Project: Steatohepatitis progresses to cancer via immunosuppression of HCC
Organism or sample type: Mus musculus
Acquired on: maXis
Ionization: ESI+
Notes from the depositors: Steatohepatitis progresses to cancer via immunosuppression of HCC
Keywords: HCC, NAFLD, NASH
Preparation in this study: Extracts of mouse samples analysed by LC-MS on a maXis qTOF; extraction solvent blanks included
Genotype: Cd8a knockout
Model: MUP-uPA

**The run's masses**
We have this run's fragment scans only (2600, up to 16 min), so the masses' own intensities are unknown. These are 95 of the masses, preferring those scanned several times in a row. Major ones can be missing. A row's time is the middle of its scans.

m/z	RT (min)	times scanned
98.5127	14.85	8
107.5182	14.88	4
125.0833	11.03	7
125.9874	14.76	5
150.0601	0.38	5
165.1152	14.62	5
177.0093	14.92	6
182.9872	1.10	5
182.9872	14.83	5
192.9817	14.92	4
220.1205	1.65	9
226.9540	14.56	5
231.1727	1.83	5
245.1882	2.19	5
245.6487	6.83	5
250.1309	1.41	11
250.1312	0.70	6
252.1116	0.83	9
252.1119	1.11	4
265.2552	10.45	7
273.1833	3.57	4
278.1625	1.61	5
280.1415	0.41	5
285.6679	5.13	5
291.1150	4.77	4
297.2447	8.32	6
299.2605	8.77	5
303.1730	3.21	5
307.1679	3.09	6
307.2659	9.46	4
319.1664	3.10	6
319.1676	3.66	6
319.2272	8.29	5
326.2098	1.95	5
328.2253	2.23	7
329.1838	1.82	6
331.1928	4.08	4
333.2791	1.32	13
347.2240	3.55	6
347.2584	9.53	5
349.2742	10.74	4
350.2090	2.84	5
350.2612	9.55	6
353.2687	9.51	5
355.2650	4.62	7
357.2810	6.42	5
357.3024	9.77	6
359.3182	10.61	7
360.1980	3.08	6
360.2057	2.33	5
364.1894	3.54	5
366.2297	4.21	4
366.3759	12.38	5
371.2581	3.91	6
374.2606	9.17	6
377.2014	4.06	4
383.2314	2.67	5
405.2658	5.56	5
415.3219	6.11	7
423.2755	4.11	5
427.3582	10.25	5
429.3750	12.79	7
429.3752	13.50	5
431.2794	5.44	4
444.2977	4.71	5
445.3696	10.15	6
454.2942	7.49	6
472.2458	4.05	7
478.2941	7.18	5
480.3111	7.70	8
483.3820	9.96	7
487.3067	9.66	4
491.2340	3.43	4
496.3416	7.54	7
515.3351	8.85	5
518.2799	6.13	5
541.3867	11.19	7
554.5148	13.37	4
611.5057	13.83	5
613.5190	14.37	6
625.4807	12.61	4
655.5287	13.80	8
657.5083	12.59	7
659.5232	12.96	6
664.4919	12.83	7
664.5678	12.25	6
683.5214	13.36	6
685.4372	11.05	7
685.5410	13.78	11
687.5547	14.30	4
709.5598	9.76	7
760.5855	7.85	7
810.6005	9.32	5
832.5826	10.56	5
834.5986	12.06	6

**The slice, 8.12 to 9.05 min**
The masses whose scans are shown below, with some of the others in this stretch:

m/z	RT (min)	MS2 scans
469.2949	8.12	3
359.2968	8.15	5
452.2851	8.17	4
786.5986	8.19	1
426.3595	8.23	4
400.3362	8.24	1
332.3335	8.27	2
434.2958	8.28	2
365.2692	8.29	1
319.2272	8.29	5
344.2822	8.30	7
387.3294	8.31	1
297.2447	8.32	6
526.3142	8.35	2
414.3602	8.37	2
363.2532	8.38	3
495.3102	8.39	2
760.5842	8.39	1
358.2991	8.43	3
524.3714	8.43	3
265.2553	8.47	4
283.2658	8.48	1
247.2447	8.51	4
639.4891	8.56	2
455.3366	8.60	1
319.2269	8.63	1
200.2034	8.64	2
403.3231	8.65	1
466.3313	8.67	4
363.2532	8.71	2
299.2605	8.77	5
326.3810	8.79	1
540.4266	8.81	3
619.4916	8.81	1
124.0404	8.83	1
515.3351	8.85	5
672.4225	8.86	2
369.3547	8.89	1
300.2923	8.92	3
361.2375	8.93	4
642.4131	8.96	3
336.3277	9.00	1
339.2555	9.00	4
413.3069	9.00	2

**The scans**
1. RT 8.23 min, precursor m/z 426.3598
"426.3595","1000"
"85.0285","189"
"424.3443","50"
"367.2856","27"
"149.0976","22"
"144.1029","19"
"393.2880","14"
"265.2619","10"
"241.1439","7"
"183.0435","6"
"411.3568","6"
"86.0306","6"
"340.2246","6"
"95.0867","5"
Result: Lipid: CAR 18:1 (C25H47NO4, [M+H]+).
Fragment ions: m/z 426.3595 precursor; m/z 367.2856 C22H39O4+; m/z 149.0976 C10H13O+; m/z 144.1029 C7H14NO2+; m/z 85.0285 C4H5O2+

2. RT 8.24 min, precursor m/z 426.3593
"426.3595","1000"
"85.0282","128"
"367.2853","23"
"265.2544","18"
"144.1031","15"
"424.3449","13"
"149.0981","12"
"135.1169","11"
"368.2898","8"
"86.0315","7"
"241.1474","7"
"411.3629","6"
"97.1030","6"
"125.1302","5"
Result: acylcarnitine; CAR 18:1; C25H47NO4; [M+H]+.
Fragment ions: m/z 426.3595 precursor; m/z 367.2853 C22H39O4+; m/z 265.2544 C18H33O+; m/z 144.1031 C7H14NO2+; m/z 135.1169 C10H15+; m/z 85.0282 C4H5O2+

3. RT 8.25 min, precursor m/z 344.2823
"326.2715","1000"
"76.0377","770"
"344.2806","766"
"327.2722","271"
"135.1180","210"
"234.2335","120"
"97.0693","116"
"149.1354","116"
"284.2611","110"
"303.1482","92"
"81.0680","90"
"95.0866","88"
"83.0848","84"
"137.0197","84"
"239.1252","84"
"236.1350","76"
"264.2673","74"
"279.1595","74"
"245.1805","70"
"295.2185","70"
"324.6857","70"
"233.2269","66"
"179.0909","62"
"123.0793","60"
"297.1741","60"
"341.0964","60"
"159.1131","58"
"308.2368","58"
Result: Ion formula C19H38NO4+; adduct and structure open.
Fragment ions: m/z 344.2806 precursor; m/z 326.2715 C19H36NO3+; m/z 284.2611 C17H34NO2+; m/z 264.2673 C18H34N+; m/z 233.2269 C17H29+; m/z 135.1180 C10H15+; m/z 123.0793 C8H11O+; m/z 95.0866 C7H11+; m/z 83.0848 C6H11+; m/z 81.0680 C6H9+; m/z 76.0377 C2H6NO2+

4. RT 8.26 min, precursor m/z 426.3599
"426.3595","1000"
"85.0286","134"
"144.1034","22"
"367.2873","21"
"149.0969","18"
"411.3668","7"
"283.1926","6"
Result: CAR 18:1, C25H47NO4, [M+H]+; acylcarnitine by its class-specific fragments.
Fragment ions: m/z 426.3595 precursor; m/z 367.2873 C22H39O4+; m/z 283.1926 C16H27O4+; m/z 149.0969 C10H13O+; m/z 144.1034 C7H14NO2+; m/z 85.0286 C4H5O2+

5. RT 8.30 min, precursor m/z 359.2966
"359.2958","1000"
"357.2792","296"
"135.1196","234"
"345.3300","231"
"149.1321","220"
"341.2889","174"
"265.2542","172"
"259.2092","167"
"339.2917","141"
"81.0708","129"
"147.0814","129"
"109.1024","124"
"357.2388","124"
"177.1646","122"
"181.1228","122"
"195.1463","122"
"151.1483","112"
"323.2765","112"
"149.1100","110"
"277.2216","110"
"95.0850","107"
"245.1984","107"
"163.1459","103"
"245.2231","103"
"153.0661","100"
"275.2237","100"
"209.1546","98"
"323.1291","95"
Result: Best ion formula, uncertain: C24H39O2+.

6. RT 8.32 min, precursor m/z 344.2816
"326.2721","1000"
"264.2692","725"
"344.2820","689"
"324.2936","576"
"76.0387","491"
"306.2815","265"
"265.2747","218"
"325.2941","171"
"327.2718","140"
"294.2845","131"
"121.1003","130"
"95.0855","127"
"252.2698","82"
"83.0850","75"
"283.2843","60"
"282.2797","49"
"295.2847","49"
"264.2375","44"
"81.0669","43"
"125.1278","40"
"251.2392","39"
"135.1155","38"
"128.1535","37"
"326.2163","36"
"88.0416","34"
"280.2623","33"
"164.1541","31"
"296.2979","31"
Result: Ion formula C19H38NO4+; adduct and structure open.
Fragment ions: m/z 344.2820 precursor; m/z 326.2721 C19H36NO3+; m/z 282.2797 C18H36NO+; m/z 264.2692 C18H34N+; m/z 252.2698 C17H34N+; m/z 121.1003 C9H13+; m/z 95.0855 C7H11+; m/z 83.0850 C6H11+; m/z 76.0387 C2H6NO2+

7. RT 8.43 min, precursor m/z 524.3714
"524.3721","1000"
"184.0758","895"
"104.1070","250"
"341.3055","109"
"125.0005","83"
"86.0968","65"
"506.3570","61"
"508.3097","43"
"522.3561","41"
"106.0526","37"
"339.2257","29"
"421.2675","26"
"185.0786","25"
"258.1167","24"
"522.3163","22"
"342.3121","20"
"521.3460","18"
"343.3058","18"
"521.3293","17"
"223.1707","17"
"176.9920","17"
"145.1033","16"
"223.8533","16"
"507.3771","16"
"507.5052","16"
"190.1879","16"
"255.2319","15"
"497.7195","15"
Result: Lipid: LPC 18:0 (C26H54NO7P, [M+H]+).
Fragment ions: m/z 524.3721 precursor; m/z 506.3570 C26H53NO6P+; m/z 341.3055 C21H41O3+; m/z 184.0758 C12H10NO+; m/z 125.0005 C2H6O4P+; m/z 104.1070 C5H14NO+; m/z 86.0968 C5H12N+

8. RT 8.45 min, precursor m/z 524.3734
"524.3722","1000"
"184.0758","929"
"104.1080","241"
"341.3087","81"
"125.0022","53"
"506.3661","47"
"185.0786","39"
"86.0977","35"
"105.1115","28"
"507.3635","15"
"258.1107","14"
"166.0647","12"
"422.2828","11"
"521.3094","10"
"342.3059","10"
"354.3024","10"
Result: Fragments are those of a lysophosphatidylcholine. Mass fits LPC 18:0, C26H54NO7P, as [M+H]+.
Fragment ions: m/z 524.3722 precursor; m/z 184.0758 C12H10NO+; m/z 104.1080 C5H14NO+

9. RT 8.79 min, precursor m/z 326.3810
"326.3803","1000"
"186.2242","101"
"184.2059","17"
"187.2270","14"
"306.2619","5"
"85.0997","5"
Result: Tentatively Didecyl-dimethylammonium, CCCCCCCCCC[N+](C)(C)CCCCCCCCCC or a related isomer (C22H48N, [M]+).

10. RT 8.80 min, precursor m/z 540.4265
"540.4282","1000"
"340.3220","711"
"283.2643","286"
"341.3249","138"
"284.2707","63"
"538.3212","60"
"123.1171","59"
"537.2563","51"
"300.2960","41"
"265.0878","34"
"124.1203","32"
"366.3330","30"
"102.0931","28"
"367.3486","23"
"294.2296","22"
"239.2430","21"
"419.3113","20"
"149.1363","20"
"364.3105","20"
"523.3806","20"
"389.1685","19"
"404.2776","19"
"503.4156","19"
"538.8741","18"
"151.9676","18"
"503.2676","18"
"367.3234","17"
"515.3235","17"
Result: Ion C31H58NO6+, likely [M+H]+ of C31H57NO6; structure open.
Chance of each structure for C31H57NO6 [M+H]+: CCCCCCCCCCCCCCCC(=O)OCCN1C(C)(C)CC(OC(=O)CCC(=O)O)CC1(C)C (in silico) (0.23); none of these (0.77)
Fragment ions: m/z 540.4282 precursor; m/z 366.3330 C23H44NO2+; m/z 340.3220 C21H42NO2+; m/z 283.2643 C18H35O2+; m/z 123.1171 C9H15+

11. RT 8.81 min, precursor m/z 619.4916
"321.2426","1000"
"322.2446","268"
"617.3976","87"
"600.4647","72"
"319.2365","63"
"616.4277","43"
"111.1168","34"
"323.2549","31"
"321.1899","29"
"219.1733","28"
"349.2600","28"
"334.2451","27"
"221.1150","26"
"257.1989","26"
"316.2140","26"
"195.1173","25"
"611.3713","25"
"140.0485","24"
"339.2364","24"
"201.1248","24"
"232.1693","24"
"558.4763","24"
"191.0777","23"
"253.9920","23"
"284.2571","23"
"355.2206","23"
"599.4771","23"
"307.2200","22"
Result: Best ion formula, uncertain: C36H68NaO6+. This scan alone may not settle the call.

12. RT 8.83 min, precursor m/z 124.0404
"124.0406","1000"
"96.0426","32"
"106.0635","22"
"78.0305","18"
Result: [M+H]+ of C6H5NO2; best candidate, uncertain: Picolinic acid, O=C(O)c1ccccn1.

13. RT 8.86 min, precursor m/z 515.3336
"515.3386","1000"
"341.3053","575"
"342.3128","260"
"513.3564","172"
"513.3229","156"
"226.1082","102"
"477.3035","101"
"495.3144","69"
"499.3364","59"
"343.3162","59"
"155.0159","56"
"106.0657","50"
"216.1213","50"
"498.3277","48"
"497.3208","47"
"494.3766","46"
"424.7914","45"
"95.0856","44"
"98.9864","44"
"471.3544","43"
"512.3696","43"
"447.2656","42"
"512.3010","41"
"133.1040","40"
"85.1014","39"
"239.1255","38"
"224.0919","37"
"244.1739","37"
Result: Best ion formula, uncertain: C24H50O9P+. What was isolated is the M+2 isotope of that ion.

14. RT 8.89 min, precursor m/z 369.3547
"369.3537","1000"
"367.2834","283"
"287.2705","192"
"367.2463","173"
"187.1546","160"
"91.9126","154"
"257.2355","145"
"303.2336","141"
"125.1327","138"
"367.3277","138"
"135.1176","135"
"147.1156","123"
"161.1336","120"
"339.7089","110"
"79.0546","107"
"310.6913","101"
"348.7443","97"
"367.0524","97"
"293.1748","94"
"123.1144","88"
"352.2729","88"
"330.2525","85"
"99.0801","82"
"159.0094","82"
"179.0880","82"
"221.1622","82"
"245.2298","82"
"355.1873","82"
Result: Ion formula C27H45+; adduct and structure open. This scan alone may not settle the call.

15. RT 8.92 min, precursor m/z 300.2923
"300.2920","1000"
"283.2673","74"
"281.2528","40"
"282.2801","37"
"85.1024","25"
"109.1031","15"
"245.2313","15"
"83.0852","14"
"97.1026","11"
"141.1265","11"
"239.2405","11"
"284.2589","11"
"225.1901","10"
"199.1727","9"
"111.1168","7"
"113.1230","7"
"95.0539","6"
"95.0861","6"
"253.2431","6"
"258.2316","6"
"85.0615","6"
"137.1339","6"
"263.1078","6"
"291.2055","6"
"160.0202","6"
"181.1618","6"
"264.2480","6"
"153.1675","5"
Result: Ion formula C18H38NO2+; adduct and structure open.

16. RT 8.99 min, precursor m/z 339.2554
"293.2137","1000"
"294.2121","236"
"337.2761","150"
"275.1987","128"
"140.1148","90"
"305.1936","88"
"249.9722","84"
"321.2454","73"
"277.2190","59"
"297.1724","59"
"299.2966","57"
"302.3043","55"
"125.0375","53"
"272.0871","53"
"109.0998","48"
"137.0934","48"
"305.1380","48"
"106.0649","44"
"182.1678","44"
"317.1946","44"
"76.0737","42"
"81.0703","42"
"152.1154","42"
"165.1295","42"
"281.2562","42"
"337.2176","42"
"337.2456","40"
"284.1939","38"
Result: Ion C20H35O4+, likely [M+H]+ of C20H34O4; structure open. This scan alone may not settle the call.
Fragment ions: m/z 321.2454 C20H33O3+; m/z 293.2137 C18H29O3+; m/z 277.2190 C18H29O2+; m/z 275.1987 C18H27O2+; m/z 109.0998 C8H13+; m/z 81.0703 C6H9+

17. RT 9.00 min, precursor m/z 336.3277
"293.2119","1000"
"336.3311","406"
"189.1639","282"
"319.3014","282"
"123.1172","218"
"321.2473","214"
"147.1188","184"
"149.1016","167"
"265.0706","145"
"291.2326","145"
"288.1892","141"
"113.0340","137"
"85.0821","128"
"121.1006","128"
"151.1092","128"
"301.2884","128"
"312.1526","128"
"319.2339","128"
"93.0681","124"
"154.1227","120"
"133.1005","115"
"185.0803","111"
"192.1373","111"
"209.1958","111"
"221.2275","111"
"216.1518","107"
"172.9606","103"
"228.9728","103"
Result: Ion formula C22H42NO+; adduct and structure open. This scan alone may not settle the call. Some main peaks are unassigned, so the spectrum may be mixed.

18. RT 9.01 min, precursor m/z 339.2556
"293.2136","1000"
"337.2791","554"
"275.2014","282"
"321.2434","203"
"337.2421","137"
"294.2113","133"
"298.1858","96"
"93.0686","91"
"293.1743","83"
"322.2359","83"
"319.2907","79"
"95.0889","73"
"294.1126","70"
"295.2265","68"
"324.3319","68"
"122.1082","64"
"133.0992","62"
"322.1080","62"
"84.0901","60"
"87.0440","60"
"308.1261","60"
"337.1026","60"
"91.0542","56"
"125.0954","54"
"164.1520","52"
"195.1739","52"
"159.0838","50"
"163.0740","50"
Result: Ion formula C20H35O4+; adduct and structure open.
Fragment ions: m/z 321.2434 C20H33O3+; m/z 295.2265 C18H31O3+; m/z 293.2136 C18H29O3+; m/z 275.2014 C18H27O2+; m/z 195.1739 C13H23O+; m/z 163.0740 C10H11O2+; m/z 133.0992 C10H13+; m/z 125.0954 C8H13O+; m/z 93.0686 C7H9+; m/z 91.0542 C7H7+; m/z 87.0440 C4H7O2+

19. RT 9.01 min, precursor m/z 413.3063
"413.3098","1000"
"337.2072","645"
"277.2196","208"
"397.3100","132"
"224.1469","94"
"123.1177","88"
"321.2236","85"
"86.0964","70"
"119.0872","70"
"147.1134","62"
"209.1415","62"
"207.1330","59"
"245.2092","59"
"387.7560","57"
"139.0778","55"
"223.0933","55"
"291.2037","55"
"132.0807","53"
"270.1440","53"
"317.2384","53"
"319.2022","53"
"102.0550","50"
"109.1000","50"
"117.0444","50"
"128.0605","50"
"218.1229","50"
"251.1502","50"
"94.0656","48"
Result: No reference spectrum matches. Formula: undetermined. Low-mass fragments fit 123.1177 C9H15+, 102.0550 C4H8NO2+, 94.0656 C6H8N+, 86.0964 C5H12N+.

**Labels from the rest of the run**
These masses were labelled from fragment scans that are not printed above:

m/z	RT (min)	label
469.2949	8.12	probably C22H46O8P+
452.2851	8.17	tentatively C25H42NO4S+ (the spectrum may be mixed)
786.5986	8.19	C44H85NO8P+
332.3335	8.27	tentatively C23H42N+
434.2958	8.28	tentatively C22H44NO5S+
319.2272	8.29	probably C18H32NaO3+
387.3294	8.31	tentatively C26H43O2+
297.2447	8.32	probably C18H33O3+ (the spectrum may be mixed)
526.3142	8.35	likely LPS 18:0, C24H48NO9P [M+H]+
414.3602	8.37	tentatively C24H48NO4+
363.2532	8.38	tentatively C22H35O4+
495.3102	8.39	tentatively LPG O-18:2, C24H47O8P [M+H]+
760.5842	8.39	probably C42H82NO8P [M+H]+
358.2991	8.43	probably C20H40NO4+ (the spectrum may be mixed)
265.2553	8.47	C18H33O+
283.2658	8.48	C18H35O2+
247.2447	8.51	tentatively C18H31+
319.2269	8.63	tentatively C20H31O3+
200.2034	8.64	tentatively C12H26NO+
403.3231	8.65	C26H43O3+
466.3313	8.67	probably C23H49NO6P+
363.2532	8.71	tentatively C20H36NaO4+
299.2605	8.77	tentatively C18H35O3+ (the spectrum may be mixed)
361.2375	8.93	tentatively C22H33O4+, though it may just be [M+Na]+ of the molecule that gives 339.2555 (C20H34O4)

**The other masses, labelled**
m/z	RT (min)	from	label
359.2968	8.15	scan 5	tentatively C24H39O2+
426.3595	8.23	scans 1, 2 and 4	CAR 18:1, C25H47NO4 [M+H]+
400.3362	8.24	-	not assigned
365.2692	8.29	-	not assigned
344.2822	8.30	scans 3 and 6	C19H38NO4+
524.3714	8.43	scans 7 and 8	LPC 18:0, C26H54NO7P [M+H]+
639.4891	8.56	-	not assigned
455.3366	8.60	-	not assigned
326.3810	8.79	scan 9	tentatively Didecyl-dimethylammonium or an isomer, C22H48N [M]+, usually a lab contaminant
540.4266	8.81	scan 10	probably C31H57NO6 [M+H]+
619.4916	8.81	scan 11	tentatively C36H68NaO6+
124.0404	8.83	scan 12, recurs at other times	tentatively Picolinic acid, C6H5NO2 [M+H]+ (perhaps background, or a peak's tail)
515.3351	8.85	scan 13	perhaps an isotope peak of C24H50O9P+
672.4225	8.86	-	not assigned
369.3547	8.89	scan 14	probably C27H45+
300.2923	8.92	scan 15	probably C18H38NO2+
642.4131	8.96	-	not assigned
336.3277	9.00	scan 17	probably C22H42NO+ (the spectrum may be mixed)
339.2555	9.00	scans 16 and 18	probably C20H34O4 [M+H]+
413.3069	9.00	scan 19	not assigned